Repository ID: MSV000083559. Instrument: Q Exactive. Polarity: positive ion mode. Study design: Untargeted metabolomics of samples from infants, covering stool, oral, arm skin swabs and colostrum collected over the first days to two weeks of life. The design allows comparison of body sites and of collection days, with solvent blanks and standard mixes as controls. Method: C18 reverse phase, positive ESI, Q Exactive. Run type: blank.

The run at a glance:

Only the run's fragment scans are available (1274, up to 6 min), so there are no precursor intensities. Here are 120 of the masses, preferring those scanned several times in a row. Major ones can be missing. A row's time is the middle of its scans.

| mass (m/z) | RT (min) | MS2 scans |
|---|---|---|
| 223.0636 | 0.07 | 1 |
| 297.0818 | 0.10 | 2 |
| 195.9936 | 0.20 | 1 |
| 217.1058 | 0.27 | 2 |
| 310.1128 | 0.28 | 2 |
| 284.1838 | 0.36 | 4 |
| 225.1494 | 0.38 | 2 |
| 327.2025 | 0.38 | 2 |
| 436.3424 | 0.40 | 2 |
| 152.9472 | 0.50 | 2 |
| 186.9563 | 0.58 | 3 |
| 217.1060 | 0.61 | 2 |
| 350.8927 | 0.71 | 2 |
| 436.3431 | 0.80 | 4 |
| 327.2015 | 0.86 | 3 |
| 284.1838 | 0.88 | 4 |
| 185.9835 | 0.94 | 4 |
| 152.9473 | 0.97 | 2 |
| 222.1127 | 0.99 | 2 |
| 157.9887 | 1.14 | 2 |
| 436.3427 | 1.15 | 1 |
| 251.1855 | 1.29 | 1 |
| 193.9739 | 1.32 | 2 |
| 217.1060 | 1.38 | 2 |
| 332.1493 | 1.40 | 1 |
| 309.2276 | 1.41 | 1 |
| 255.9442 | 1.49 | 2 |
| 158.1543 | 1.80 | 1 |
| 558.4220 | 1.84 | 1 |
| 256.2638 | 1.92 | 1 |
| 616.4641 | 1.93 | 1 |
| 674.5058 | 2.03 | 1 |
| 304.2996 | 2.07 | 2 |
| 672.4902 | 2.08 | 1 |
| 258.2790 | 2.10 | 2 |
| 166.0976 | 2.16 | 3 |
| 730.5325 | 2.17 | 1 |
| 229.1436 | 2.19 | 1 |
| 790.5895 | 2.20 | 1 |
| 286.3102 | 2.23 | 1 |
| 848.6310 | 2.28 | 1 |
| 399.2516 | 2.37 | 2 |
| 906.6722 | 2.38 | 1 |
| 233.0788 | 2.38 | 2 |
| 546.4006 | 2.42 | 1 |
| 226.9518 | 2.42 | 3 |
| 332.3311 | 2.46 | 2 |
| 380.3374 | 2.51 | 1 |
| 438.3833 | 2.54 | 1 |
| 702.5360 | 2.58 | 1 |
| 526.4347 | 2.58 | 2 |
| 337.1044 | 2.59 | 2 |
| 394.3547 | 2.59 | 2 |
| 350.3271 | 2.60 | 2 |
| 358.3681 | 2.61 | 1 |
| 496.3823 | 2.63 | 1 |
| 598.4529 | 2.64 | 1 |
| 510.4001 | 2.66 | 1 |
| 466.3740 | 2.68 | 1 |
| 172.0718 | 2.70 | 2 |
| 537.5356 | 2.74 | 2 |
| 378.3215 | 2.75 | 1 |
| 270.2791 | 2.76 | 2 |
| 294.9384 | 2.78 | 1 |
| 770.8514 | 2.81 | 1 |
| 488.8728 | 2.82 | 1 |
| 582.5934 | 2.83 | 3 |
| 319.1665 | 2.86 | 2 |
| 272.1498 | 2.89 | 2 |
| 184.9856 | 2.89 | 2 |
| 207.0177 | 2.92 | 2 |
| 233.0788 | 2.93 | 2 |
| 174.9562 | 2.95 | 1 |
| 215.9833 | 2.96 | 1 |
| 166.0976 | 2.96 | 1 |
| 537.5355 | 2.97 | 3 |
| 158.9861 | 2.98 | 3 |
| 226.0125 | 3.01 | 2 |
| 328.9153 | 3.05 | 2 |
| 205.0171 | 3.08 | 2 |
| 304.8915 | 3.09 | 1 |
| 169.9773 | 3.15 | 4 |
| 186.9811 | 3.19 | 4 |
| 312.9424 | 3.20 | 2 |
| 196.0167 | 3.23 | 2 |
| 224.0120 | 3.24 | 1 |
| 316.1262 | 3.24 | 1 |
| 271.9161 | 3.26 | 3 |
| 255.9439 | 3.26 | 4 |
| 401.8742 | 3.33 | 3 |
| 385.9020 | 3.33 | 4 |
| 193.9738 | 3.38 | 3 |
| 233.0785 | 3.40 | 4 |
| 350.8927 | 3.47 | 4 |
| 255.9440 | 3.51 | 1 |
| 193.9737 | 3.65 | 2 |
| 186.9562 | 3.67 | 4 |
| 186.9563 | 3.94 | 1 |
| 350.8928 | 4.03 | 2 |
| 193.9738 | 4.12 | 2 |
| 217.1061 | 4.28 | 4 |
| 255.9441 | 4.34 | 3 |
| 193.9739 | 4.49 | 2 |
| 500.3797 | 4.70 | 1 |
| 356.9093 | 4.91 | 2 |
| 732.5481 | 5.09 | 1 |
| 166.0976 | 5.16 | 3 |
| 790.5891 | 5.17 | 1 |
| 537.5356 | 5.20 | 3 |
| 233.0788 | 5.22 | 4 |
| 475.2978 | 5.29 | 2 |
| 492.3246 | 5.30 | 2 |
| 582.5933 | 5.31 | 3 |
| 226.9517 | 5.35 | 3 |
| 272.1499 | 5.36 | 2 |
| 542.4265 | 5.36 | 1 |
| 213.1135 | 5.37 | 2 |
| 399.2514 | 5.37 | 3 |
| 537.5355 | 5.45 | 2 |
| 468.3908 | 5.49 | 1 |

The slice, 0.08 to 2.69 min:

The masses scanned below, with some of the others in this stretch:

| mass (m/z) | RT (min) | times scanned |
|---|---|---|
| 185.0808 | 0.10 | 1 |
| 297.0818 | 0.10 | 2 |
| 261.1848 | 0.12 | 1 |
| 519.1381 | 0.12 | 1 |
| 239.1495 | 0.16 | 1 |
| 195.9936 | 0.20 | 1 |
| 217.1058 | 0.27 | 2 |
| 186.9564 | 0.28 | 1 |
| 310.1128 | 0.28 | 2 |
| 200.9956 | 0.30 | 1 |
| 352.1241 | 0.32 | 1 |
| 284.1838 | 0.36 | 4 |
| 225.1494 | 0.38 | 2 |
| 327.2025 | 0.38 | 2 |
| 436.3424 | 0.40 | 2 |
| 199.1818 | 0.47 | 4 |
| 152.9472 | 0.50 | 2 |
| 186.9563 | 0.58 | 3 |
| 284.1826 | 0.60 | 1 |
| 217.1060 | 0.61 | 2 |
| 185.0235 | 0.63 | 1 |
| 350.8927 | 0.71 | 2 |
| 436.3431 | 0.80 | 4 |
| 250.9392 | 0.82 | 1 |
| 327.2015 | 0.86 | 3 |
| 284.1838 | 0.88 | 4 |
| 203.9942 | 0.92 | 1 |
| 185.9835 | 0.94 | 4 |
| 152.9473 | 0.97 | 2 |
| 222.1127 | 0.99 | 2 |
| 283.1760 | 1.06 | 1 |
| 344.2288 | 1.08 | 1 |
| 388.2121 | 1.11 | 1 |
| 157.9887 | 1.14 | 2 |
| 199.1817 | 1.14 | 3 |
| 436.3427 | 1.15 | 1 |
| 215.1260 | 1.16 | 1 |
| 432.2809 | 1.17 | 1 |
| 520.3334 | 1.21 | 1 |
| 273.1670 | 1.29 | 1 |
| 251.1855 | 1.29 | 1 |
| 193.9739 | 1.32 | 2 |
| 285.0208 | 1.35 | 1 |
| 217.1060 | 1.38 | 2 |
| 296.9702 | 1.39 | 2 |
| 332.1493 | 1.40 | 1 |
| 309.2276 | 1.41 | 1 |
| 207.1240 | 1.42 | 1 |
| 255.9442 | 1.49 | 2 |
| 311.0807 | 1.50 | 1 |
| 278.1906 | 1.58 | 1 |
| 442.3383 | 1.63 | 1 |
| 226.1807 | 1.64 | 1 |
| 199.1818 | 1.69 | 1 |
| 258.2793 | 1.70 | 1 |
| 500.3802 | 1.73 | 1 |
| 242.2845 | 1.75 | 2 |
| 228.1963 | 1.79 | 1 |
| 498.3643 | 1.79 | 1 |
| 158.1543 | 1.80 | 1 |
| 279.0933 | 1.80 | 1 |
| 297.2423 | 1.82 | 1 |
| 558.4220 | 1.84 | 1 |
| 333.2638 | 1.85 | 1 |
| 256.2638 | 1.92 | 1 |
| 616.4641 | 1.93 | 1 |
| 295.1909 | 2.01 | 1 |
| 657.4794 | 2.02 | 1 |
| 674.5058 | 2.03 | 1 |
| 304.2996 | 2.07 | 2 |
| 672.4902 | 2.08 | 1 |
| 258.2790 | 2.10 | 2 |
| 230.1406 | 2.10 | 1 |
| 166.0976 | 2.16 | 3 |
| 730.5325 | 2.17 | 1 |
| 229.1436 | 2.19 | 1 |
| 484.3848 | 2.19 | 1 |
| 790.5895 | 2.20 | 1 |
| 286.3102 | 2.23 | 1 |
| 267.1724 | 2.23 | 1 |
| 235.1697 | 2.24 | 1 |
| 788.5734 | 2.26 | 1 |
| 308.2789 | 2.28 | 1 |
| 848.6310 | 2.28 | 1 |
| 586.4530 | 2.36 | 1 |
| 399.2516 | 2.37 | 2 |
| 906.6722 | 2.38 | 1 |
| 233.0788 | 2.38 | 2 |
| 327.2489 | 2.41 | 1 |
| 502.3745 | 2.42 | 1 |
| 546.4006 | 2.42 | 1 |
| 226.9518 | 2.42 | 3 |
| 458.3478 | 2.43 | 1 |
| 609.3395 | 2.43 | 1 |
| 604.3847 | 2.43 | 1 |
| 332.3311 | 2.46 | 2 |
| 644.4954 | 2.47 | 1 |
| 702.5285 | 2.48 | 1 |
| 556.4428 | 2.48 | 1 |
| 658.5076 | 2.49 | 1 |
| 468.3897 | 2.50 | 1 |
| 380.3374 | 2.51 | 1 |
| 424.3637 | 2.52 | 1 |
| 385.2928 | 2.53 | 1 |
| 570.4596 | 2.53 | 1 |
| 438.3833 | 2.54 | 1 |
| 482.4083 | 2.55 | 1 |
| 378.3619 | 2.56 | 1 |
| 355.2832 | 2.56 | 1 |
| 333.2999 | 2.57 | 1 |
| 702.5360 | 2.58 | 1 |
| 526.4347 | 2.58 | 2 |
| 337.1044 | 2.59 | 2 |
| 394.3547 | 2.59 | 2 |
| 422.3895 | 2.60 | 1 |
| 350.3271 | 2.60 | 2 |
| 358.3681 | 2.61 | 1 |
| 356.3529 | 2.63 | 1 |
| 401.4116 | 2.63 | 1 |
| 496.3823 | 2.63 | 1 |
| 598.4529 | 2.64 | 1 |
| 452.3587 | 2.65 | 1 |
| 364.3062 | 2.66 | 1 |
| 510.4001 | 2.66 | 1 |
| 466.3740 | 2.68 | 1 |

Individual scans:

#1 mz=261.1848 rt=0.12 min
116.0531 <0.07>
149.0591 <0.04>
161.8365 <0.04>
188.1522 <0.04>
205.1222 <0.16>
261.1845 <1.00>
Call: Fragment formulas: 205.1222 C13H17O2+, 149.0591 C9H9O2+. Ion formula probably C17H25O2+.

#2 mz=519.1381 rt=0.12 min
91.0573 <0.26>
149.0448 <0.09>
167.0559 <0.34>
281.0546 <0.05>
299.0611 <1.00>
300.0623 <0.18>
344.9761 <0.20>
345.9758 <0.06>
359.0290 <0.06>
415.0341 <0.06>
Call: Reads as siloxane background ion.

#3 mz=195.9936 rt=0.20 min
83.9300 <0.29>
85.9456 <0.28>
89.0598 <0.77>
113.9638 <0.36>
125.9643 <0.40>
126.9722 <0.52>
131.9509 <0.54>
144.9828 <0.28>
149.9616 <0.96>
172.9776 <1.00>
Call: Reads as inorganic or metal-containing ion.

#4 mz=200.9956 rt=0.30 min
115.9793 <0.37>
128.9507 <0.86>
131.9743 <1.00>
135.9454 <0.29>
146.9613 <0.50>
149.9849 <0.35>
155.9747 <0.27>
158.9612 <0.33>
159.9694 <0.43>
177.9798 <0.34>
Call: Reads as inorganic or metal-containing ion.

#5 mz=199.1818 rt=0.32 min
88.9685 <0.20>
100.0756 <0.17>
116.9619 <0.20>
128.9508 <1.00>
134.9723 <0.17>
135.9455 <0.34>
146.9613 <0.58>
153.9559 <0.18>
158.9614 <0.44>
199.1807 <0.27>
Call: Small ions: 100.0756 C5H10NO+.

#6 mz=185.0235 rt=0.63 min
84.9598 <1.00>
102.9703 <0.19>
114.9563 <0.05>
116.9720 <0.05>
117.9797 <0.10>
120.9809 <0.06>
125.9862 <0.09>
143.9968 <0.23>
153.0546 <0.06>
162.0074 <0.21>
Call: Reads as calcium adduct ion (CaC5H9N2O3+).

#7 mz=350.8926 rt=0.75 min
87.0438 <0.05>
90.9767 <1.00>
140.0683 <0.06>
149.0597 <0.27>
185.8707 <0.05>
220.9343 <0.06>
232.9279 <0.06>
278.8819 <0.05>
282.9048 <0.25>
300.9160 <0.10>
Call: Reads as inorganic or metal-containing ion.

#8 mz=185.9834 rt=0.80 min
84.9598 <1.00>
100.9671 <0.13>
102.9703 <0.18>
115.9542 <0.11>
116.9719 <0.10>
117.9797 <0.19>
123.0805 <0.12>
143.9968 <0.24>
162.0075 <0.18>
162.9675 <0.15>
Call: Reads as inorganic or metal-containing ion.

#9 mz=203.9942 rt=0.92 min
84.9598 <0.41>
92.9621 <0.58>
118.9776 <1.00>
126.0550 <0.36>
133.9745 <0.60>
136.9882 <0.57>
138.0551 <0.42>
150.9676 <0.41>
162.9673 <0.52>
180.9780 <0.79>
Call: Reads as inorganic or metal-containing ion.

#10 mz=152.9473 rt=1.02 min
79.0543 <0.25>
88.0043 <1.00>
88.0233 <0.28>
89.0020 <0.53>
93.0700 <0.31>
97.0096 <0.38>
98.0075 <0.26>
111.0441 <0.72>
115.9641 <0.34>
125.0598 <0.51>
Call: No annotation.

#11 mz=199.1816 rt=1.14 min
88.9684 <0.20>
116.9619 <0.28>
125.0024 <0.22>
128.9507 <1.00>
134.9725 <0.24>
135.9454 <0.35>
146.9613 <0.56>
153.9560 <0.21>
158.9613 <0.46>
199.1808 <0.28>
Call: Ion formula probably C11H23N2O+. The call may need more than this one scan. Some main peaks are unassigned, so the spectrum may be mixed.

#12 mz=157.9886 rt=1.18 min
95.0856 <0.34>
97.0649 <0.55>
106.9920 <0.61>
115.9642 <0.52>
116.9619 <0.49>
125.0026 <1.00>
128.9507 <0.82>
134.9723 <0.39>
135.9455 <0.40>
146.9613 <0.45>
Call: Not annotated.

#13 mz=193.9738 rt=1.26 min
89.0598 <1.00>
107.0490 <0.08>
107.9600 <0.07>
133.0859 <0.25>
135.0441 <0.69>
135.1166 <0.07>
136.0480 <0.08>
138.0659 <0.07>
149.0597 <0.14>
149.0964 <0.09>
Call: Not annotated.

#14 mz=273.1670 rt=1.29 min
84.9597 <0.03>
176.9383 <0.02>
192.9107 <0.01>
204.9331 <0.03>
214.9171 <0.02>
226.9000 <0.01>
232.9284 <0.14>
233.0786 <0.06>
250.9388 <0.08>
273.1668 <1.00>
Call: Reads as inorganic or metal-containing ion.

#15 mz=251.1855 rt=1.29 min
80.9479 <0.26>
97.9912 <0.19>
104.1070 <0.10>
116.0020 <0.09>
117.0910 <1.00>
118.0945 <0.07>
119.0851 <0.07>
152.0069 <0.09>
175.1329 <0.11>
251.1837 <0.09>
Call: Ion formula probably C12H27O5+.
Structure candidates for C12H26O5 [M+H]+, most likely first:
Tetrapropylene glycol, CC(O)COC(C)COC(C)COC(C)CO, p=0.16
CC(O)COC(C)COCC(C)OCC(C)O, p=0.06
3,6,9,12,15-Pentaoxaheptadecane, CCOCCOCCOCCOCCOCC, p=0.05
not listed, p=0.73

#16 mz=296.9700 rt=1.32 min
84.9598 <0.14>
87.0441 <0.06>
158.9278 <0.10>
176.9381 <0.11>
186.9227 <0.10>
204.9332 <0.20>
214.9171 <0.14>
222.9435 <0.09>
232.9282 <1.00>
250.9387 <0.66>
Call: Reads as inorganic or metal-containing ion.

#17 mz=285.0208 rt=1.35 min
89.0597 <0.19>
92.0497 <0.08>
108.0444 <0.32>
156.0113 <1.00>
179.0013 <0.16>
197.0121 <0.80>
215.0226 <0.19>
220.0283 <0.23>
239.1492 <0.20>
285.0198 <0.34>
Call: Tentatively Sulfachloropyridazine, Nc1ccc(S(=O)(=O)Nc2ccc(Cl)nn2)cc1 (C10H9ClN4O2S, [M+H]+).
Structure candidates for C10H9ClN4O2S [M+H]+, most likely first:
Sulfachloropyridazine, Nc1ccc(S(=O)(=O)Nc2ccc(Cl)nn2)cc1, p=0.58
Sulfaclozine, Nc1ccc(S(=O)(=O)Nc2cncc(Cl)n2)cc1, p=0.37
not listed, p=0.05

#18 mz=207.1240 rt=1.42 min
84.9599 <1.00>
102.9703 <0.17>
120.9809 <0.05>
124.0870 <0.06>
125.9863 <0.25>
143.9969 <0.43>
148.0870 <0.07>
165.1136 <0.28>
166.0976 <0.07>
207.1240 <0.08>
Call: Ion formula probably C10H15N4O+. The call may need more than this one scan. Some main peaks are unassigned, so the spectrum may be mixed.

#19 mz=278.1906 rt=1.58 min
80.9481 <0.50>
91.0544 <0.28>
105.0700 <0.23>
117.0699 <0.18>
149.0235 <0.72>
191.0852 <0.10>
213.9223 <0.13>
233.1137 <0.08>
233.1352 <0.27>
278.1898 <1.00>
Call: Fragments: 191.0852 C15H11+, 117.0699 C9H9+, 105.0700 C8H9+, 91.0544 C7H7+. Composition C20H24N+; not identified further.

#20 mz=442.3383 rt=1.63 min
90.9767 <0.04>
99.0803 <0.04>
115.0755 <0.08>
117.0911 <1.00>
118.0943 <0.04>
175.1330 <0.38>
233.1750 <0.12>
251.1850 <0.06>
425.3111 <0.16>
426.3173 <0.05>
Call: Tentatively PPG (7), CC(O)COC(C)COC(C)COC(C)COC(C)COC(C)COC(C)CO (C21H44O8, [M+NH4]+). Class: Organooxygen compounds.
Structure candidates for C21H44O8 [M+NH4]+, most likely first:
PPG (7), CC(O)COC(C)COC(C)COC(C)COC(C)COC(C)COC(C)CO, p=0.59
CC(O)COCC(C)OCC(C)OCC(C)OCC(C)OCC(C)OCC(C)O, p=0.04
not listed, p=0.37

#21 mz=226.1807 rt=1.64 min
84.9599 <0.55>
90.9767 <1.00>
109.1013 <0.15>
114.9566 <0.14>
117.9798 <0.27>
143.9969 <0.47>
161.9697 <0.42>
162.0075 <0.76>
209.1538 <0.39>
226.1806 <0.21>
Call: Composition C13H24NO2+; not identified further. This ion alone may not settle the call. Some main peaks are unassigned, so the spectrum may be mixed.

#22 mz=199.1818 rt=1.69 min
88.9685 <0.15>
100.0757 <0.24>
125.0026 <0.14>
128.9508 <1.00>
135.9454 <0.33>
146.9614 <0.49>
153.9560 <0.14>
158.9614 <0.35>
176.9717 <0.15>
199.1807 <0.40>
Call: Small ions: 100.0757 C5H10NO+.

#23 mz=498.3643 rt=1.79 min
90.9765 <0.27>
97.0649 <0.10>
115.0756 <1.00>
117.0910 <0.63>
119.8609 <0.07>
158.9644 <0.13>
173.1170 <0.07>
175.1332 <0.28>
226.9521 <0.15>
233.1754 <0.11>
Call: C24H52NO9+; most likely C24H48O9 as [M+NH4]+. No structure assigned.

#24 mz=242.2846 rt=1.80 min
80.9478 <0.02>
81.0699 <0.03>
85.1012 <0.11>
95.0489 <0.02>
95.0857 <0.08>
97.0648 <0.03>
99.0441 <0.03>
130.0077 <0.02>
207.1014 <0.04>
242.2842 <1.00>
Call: Composition C16H36N+; not identified further.

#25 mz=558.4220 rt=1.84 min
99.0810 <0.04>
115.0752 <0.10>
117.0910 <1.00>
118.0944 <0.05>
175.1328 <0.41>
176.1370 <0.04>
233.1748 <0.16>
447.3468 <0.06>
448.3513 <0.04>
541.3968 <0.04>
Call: Fragment formulas: 233.1748 C12H25O4+, 175.1328 C9H19O3+, 117.0910 C6H13O2+, 115.0752 C6H11O2+. [M+NH4]+ of C27H56O10; a weak lead is PPG (9), CC(O)COC(C)COC(C)COC(C)COC(C)COC(C)COC(C)COC(C)COC(C)CO or something close to it.
Structure candidates for C27H56O10 [M+NH4]+, most likely first:
PPG (9), CC(O)COC(C)COC(C)COC(C)COC(C)COC(C)COC(C)COC(C)COC(C)CO, p=0.36
not listed, p=0.64

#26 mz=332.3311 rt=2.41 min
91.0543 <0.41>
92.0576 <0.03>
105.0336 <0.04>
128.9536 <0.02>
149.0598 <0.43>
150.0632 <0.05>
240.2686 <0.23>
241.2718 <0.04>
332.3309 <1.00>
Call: Composition C23H42N+; not identified further.

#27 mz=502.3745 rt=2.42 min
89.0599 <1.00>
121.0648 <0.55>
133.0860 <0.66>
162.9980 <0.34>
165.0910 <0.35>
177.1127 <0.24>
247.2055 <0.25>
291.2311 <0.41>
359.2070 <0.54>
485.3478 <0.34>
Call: Assigned product ions: 359.2070 C18H31O7+, 121.0648 C8H9O+. C27H52NO7+; most likely C27H48O7 as [M+NH4]+. No structure assigned.
Structure candidates for C27H48O7 [M+NH4]+, most likely first:
CCCCCCC(C)(C)c1ccc(OCCOCCOCCOCCOCCOCCO)cc1, p=0.21
CCCCCCCCCc1ccc(OCCOCCOCCOCCOCCOCCO)cc1, p=0.14
not listed, p=0.65

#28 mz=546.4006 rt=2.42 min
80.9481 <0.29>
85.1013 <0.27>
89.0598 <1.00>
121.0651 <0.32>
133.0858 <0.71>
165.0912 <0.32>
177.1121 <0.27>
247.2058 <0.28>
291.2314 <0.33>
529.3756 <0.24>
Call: [M+NH4]+ of C29H52O8; a weak lead is CCCCCCCCCc1ccc(OCCOCCOCCOCCOCCOCCOCCO)cc1 or something close to it. Class: Benzene and substituted derivatives.
Structure candidates for C29H52O8 [M+NH4]+, most likely first:
CCCCCCCCCc1ccc(OCCOCCOCCOCCOCCOCCOCCO)cc1, p=0.12
CCCCCCC(C)(C)c1ccc(OCCOCCOCCOCCOCCOCCOCCO)cc1, p=0.12
not listed, p=0.76

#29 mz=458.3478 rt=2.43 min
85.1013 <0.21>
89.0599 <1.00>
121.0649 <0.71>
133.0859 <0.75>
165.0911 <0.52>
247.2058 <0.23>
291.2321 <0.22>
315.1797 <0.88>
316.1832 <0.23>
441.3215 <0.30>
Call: Fragment formulas: 315.1797 C16H27O6+, 121.0649 C8H9O+. C25H48NO6+; most likely C25H44O6 as [M+NH4]+. No structure assigned.
Structure candidates for C25H44O6 [M+NH4]+, most likely first:
CCCCCCC(C)(C)c1ccc(OCCOCCOCCOCCOCCO)cc1, p=0.28
CCCCCCCCCc1ccc(OCCOCCOCCOCCOCCO)cc1, p=0.14
not listed, p=0.58

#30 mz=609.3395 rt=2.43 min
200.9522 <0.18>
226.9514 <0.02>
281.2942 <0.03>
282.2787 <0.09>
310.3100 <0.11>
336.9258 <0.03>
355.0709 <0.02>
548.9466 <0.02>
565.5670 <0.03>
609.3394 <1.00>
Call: Composition C34H50NaO8+; not identified further. This ion alone may not settle the call.

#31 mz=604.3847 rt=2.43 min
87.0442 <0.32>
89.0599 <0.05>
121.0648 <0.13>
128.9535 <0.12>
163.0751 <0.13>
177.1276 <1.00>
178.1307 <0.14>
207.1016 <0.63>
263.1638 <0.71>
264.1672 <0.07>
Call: Likely Cc1cc(CCC(=O)OCCOCCOCCOC(=O)CCc2cc(C)c(O)c(C(C)(C)C)c2)cc(C(C)(C)C)c1O (C34H50O8, [M+NH4]+). Class: Benzene and substituted derivatives.
Structure candidates for C34H50O8 [M+NH4]+, most likely first:
Cc1cc(CCC(=O)OCCOCCOCCOC(=O)CCc2cc(C)c(O)c(C(C)(C)C)c2)cc(C(C)(C)C)c1O, p=0.85
not listed, p=0.15

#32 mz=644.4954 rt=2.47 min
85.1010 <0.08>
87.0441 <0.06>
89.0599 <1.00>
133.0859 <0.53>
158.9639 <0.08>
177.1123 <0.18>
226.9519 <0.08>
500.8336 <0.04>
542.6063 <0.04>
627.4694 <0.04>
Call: [M+NH4]+ of C32H66O11; a weak lead is CCCCCCCCCCCCOCCOCCOCCOCCOCCOCCOCCOCCOCCOCCO or something close to it.

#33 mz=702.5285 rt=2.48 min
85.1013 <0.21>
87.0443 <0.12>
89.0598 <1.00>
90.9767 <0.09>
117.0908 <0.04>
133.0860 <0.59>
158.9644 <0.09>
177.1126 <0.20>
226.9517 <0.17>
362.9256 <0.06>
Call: Candidate ion formulas, none certain: C35H77NO10P+, score 0.08. Small ions: 133.0860 C6H13O3+, 89.0598 C4H9O2+, 87.0443 C4H7O2+, 85.1013 C6H13+.

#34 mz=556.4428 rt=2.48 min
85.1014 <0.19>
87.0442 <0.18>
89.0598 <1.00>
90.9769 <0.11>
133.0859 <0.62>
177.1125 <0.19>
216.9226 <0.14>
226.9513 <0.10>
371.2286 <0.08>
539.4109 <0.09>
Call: Assigned product ions: 133.0859 C6H13O3+, 89.0598 C4H9O2+. [M+NH4]+ of C28H58O9; a weak lead is Octaethylene glycol monododecyl ether, CCCCCCCCCCCCOCCOCCOCCOCCOCCOCCOCCOCCO or something close to it.

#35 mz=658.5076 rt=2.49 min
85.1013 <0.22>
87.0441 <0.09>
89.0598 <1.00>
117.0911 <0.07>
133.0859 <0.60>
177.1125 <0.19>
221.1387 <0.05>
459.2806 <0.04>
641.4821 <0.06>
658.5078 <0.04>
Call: C33H72NO11+; most likely C33H68O11 as [M+NH4]+. No structure assigned. Class: Organooxygen compounds.
Structure candidates for C33H68O11 [M+NH4]+, most likely first:
C13-Alcohol-10-ethoxylate, CCCCCCCCCCCCCOCCOCCOCCOCCOCCOCCOCCOCCOCCOCCO, p=0.23
CCCCCCCCCCCC(C)OCCOCCOCCOCCOCCOCCOCCOCCOCCOCCO, p=0.20
CC(C)CCCCCCCCCCOCCOCCOCCOCCOCCOCCOCCOCCOCCOCCO, p=0.05
not listed, p=0.52

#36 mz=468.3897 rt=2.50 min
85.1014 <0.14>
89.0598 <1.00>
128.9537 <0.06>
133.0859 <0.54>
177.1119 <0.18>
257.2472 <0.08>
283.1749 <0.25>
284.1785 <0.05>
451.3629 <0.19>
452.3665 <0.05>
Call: C24H54NO7+; most likely C24H50O7 as [M+NH4]+. No structure assigned. Class: Organooxygen compounds.
Structure candidates for C24H50O7 [M+NH4]+, most likely first:
Hexaethylene glycol monododecyl ether, CCCCCCCCCCCCOCCOCCOCCOCCOCCOCCO, p=0.20
CCCCCCCCCCC(C)OCCOCCOCCOCCOCCOCCO (in silico), p=0.05
not listed, p=0.75

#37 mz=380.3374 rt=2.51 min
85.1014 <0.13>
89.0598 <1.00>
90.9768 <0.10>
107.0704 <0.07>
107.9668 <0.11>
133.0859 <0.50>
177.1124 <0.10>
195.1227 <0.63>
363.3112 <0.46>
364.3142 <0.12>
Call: [M+NH4]+ of C20H42O5; probably 3,6,9,12-Tetraoxatetracosan-1-ol, CCCCCCCCCCCCOCCOCCOCCOCCO or a near isomer.

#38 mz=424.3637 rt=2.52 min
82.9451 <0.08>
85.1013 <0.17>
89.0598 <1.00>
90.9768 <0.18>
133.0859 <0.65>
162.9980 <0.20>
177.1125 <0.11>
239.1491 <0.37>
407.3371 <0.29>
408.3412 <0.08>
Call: Assigned product ions: 407.3371 C22H47O6+, 239.1491 C10H23O6+, 85.1013 C6H13+. [M+NH4]+ of C22H46O6; a weak lead is Laureth-5, CCCCCCCCCCCCOCCOCCOCCOCCOCCO or something close to it.

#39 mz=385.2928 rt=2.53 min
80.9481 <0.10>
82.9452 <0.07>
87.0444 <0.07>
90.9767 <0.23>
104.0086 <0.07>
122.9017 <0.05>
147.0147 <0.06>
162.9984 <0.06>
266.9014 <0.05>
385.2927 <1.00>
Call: Comes out with scan 37, and the two masses fit one molecule, C20H42O5, as [M+NH4]+ there and [M+Na]+ here. That would make the ion C20H42NaO5+.

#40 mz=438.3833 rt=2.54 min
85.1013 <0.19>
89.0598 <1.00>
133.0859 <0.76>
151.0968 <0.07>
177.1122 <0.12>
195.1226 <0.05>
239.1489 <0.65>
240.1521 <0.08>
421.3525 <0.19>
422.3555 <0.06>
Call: Small ions: 151.0968 C6H15O4+, 133.0859 C6H13O3+, 89.0598 C4H9O2+, 85.1013 C6H13+.

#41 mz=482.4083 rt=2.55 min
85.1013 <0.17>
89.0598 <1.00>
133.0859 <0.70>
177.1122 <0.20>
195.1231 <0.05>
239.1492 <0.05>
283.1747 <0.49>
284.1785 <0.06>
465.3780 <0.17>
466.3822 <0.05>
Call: C25H56NO7+; most likely C25H52O7 as [M+NH4]+. No structure assigned. Class: Organooxygen compounds.
Structure candidates for C25H52O7 [M+NH4]+, most likely first:
CCCCCCCCCCCCCOCCOCCOCCOCCOCCOCCO, p=0.23
CCCCCCCCCCCC(C)OCCOCCOCCOCCOCCOCCO (in silico), p=0.08
not listed, p=0.69

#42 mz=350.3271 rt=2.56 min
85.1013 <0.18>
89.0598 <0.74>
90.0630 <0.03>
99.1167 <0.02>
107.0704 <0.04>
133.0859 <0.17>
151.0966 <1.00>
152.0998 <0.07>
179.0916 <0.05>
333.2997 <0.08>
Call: [M+NH4]+ of C19H40O4; a weak lead is 2-[2-(2-tridecoxyethoxy)ethoxy]ethanol, CCCCCCCCCCCCCOCCOCCOCCO or something close to it.
Structure candidates for C19H40O4 [M+NH4]+, most likely first:
2-[2-(2-tridecoxyethoxy)ethoxy]ethanol, CCCCCCCCCCCCCOCCOCCOCCO, p=0.34
2-[2-[2-(11-methyldodecoxy)ethoxy]ethoxy]ethanol, CC(C)CCCCCCCCCCOCCOCCOCCO, p=0.07
not listed, p=0.59

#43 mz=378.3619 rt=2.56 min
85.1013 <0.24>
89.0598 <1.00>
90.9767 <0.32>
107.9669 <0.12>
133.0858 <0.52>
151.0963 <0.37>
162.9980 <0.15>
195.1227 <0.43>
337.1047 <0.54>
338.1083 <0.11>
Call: Small ions: 133.0858 C6H13O3+, 89.0598 C4H9O2+, 85.1013 C6H13+.

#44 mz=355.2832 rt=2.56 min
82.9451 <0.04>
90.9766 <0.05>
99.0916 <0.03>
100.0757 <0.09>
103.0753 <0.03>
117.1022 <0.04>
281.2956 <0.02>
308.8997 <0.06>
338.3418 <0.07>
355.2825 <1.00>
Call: Elutes with scan 42, and the two masses fit one molecule, C19H40O4, as [M+NH4]+ there and [M+Na]+ here. So this ion is probably C19H40NaO4+.

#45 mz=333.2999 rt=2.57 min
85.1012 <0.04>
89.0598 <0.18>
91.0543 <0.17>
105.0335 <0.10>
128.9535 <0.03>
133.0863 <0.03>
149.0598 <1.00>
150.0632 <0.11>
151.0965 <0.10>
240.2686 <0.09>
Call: Assigned product ions: 151.0965 C6H15O4+, 91.0543 C7H7+, 85.1012 C6H13+. C19H41O4+; most likely C19H40O4 as [M+H]+. No structure assigned.

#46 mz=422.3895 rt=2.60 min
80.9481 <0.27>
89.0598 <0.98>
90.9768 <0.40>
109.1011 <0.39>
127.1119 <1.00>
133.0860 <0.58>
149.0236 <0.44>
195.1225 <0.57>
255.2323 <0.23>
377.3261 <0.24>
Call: Small ions: 133.0860 C6H13O3+, 127.1119 C8H15O+, 109.1011 C8H13+, 89.0598 C4H9O2+.

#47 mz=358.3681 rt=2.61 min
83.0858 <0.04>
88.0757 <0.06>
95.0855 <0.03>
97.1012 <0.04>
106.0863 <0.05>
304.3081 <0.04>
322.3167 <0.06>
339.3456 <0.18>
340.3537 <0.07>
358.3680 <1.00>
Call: Small ions: 106.0863 C4H12NO2+, 97.1012 C7H13+, 95.0855 C7H11+, 88.0757 C4H10NO+, 83.0858 C6H11+.

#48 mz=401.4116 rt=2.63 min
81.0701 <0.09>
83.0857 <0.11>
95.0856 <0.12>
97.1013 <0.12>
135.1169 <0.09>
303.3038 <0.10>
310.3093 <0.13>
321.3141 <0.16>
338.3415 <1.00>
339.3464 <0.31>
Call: Ion formula probably C24H53N2O2+.

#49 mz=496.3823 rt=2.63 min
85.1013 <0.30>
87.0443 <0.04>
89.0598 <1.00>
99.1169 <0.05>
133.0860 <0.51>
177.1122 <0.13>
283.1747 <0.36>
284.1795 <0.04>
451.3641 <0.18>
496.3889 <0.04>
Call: C25H54NO8+; most likely C25H50O8 as [M+NH4]+. No structure assigned. Class: Carboxylic acids and derivatives.
Structure candidates for C25H50O8 [M+NH4]+, most likely first:
CCCCCCCCCCCCOCCOCCOCCOCCOCCOCCOC=O (in silico), p=0.16
not listed, p=0.84

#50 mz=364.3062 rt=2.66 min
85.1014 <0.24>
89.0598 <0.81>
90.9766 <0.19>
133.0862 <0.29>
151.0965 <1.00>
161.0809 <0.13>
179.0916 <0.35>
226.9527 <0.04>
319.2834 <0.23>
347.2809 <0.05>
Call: [M+NH4]+ of C19H38O5; a weak lead is 2-[2-(2-dodecoxyethoxy)ethoxy]ethyl formate, CCCCCCCCCCCCOCCOCCOCCOC=O or something close to it.

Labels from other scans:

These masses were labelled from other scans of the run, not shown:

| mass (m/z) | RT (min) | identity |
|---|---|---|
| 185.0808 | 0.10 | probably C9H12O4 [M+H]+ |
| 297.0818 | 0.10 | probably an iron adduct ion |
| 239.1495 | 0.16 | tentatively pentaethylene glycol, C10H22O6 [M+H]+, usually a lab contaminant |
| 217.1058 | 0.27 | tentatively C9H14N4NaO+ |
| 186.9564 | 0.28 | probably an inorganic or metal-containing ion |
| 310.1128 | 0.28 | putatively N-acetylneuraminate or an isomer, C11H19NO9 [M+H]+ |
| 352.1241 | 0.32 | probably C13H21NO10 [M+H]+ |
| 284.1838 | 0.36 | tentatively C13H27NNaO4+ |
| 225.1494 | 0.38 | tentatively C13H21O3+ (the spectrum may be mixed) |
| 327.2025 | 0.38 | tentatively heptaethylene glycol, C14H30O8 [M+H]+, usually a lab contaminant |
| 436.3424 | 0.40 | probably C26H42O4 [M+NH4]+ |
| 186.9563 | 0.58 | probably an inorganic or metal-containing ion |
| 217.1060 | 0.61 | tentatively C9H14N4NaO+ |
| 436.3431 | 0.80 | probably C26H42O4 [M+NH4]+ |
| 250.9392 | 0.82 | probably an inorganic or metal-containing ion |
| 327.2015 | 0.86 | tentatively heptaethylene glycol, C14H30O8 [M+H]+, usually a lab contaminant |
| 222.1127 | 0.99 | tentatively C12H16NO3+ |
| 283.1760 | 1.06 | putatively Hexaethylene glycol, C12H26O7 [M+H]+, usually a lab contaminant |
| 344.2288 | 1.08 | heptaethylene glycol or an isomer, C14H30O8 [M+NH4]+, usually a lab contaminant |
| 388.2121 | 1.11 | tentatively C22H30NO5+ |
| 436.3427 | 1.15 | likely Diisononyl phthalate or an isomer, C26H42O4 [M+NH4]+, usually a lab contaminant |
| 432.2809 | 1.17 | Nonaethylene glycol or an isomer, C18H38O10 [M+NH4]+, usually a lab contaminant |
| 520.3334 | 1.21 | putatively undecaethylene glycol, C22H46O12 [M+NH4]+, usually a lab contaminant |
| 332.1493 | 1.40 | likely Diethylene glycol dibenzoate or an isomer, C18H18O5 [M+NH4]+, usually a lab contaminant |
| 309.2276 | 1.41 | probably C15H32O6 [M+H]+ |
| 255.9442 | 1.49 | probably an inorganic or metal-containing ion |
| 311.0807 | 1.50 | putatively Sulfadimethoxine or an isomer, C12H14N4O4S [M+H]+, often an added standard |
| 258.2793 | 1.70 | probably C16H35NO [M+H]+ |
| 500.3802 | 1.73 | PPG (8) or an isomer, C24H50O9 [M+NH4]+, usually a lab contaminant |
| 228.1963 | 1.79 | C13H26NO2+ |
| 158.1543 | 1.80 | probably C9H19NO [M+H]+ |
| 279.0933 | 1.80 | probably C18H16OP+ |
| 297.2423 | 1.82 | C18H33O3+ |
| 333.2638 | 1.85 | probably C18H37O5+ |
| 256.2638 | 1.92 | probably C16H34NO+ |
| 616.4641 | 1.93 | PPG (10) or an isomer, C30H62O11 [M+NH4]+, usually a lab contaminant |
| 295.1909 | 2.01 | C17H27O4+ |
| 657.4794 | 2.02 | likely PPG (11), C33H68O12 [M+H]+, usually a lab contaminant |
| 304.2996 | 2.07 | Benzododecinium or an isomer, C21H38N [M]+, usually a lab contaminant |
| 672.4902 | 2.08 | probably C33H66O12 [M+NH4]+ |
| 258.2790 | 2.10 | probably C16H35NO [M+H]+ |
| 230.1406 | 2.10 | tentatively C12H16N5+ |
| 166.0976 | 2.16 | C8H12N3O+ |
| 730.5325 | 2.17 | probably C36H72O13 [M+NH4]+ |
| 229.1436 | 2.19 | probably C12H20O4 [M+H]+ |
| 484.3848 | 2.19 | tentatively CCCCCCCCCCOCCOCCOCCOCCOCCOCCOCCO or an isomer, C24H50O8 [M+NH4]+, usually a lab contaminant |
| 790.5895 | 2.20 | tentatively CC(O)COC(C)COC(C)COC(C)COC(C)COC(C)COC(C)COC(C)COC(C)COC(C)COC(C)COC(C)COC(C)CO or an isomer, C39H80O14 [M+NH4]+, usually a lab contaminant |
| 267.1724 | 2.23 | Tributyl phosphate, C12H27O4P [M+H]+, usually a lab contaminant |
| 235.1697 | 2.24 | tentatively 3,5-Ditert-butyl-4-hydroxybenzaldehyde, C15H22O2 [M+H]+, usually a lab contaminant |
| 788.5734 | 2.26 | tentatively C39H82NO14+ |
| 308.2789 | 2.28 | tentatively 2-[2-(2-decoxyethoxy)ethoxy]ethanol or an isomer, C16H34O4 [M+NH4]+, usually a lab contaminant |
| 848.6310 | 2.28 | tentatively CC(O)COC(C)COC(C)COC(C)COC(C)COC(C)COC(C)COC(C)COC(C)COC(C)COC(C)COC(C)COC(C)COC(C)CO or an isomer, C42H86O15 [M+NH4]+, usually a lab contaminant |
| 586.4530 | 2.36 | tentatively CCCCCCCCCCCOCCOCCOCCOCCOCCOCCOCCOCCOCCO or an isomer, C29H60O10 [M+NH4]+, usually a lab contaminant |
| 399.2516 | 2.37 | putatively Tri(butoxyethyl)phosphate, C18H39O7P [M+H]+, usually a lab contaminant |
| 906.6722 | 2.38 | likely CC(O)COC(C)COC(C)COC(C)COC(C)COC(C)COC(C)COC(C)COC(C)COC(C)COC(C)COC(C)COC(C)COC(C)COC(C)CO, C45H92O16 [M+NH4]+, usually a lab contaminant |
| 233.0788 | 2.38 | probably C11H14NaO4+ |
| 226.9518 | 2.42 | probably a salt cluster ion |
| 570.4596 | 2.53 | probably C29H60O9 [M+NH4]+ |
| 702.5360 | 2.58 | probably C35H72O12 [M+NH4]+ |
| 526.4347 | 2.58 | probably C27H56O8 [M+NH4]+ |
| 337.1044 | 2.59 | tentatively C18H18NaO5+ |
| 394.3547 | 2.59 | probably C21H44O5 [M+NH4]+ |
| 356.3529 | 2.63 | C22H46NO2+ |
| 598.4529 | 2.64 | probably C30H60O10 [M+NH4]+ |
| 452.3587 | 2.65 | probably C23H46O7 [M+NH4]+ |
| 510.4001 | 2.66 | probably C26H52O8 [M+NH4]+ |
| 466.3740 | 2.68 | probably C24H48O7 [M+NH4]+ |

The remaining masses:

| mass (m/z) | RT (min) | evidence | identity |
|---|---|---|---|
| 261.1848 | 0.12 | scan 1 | tentatively C17H25O2+ |
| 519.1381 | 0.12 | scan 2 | probably a siloxane background ion |
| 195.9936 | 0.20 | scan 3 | probably an inorganic or metal-containing ion |
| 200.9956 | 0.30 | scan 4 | probably an inorganic or metal-containing ion |
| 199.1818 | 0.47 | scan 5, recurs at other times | unassigned (perhaps background, or a peak's tail) |
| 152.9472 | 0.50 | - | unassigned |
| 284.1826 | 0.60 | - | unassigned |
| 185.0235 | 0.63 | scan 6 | probably a calcium adduct ion |
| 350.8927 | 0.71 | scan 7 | probably an inorganic or metal-containing ion |
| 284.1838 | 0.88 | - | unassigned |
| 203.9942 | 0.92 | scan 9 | probably an inorganic or metal-containing ion |
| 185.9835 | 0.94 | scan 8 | probably an inorganic or metal-containing ion |
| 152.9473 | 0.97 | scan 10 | unassigned |
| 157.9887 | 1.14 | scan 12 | unassigned |
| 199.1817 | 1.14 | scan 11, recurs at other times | tentatively C11H23N2O+ (the spectrum may be mixed) (perhaps background, or a peak's tail) |
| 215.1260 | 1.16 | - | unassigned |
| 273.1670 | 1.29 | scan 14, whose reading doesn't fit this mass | unassigned |
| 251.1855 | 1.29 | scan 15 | tentatively C12H27O5+ |
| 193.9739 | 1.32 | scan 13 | unassigned |
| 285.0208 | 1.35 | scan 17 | tentatively Sulfachloropyridazine, C10H9ClN4O2S [M+H]+, often an added standard |
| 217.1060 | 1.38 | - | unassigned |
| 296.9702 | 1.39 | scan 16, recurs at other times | probably an inorganic or metal-containing ion (perhaps background, or a peak's tail) |
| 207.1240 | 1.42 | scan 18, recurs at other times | tentatively C10H15N4O+ (the spectrum may be mixed) (perhaps background, or a peak's tail) |
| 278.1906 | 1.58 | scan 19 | probably C20H24N+ |
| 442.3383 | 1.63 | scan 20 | tentatively PPG (7), C21H44O8 [M+NH4]+, usually a lab contaminant |
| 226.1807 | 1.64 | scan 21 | probably C13H24NO2+ (the spectrum may be mixed) |
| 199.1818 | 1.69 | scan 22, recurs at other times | unassigned (perhaps background, or a peak's tail) |
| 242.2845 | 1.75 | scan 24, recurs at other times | probably C16H36N+ (perhaps background, or a peak's tail) |
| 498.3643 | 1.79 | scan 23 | probably C24H48O9 [M+NH4]+ |
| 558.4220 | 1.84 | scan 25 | tentatively PPG (9) or an isomer, C27H56O10 [M+NH4]+, usually a lab contaminant |
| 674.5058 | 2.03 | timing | probably [M+NH4]+ of the molecule that gives 657.4794 (likely PPG (11)), usually a lab contaminant |
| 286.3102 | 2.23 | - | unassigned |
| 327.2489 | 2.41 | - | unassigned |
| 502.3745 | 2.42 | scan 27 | probably C27H48O7 [M+NH4]+ |
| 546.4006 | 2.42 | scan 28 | tentatively CCCCCCCCCc1ccc(OCCOCCOCCOCCOCCOCCOCCO)cc1 or an isomer, C29H52O8 [M+NH4]+, usually a lab contaminant |
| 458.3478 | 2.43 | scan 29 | probably C25H44O6 [M+NH4]+ |
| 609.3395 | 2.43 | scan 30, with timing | probably [M+Na]+ of the molecule that gives 604.3847 (C34H50O8), usually a lab contaminant |
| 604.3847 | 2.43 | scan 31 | likely Cc1cc(CCC(=O)OCCOCCOCCOC(=O)CCc2cc(C)c(O)c(C(C)(C)C)c2)cc(C(C)(C)C)c1O, C34H50O8 [M+NH4]+, usually a lab contaminant |
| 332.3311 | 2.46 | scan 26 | C23H42N+ |
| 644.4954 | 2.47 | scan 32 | tentatively CCCCCCCCCCCCOCCOCCOCCOCCOCCOCCOCCOCCOCCOCCO or an isomer, C32H66O11 [M+NH4]+, usually a lab contaminant |
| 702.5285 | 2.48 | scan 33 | unassigned |
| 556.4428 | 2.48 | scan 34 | tentatively Octaethylene glycol monododecyl ether or an isomer, C28H58O9 [M+NH4]+, usually a lab contaminant |
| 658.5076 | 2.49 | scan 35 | probably C33H68O11 [M+NH4]+ |
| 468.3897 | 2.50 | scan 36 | probably C24H50O7 [M+NH4]+ |
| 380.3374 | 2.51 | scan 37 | likely 3,6,9,12-Tetraoxatetracosan-1-ol or an isomer, C20H42O5 [M+NH4]+, usually a lab contaminant |
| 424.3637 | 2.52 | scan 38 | tentatively Laureth-5 or an isomer, C22H46O6 [M+NH4]+, usually a lab contaminant |
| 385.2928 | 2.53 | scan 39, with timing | probably [M+Na]+ of the molecule that gives 380.3374 (likely 3,6,9,12-Tetraoxatetracosan-1-ol or an isomer), usually a lab contaminant |
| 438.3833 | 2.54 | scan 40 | unassigned |
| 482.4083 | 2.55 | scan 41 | probably C25H52O7 [M+NH4]+ |
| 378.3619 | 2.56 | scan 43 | unassigned |
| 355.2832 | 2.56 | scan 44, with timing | probably [M+Na]+ of the molecule that gives 350.3271 (tentatively 2-[2-(2-tridecoxyethoxy)ethoxy]ethanol or an isomer), usually a lab contaminant |
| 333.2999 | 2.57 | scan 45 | probably C19H40O4 [M+H]+ |
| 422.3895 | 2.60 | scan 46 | unassigned |
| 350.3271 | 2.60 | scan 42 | tentatively 2-[2-(2-tridecoxyethoxy)ethoxy]ethanol or an isomer, C19H40O4 [M+NH4]+, usually a lab contaminant |
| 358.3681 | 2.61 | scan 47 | unassigned |
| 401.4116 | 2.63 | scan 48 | tentatively C24H53N2O2+ |
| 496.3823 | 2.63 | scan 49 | probably C25H50O8 [M+NH4]+ |
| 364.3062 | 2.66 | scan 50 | tentatively 2-[2-(2-dodecoxyethoxy)ethoxy]ethyl formate or an isomer, C19H38O5 [M+NH4]+, usually a lab contaminant |

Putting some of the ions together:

- At 2.02 min, 2 masses probably come from one molecule, likely PPG (11) (C33H68O12), usually a lab contaminant: 657.4794 [M+H]+ and 674.5058 [M+NH4]+.
- At 2.43 min, 2 masses probably come from one molecule, likely Cc1cc(CCC(=O)OCCOCCOCCOC(=O)CCc2cc(C)c(O)c(C(C)(C)C)c2)cc(C(C)(C)C)c1O (C34H50O8), usually a lab contaminant: 604.3847 [M+NH4]+ and 609.3395 [M+Na]+.
- At 2.51 min, 2 masses probably come from one molecule, likely 3,6,9,12-Tetraoxatetracosan-1-ol or an isomer (C20H42O5), usually a lab contaminant: 380.3374 [M+NH4]+ and 385.2928 [M+Na]+.
- At 2.60 min, 2 masses probably come from one molecule, tentatively 2-[2-(2-tridecoxyethoxy)ethoxy]ethanol or an isomer (C19H40O4), usually a lab contaminant: 350.3271 [M+NH4]+ and 355.2832 [M+Na]+.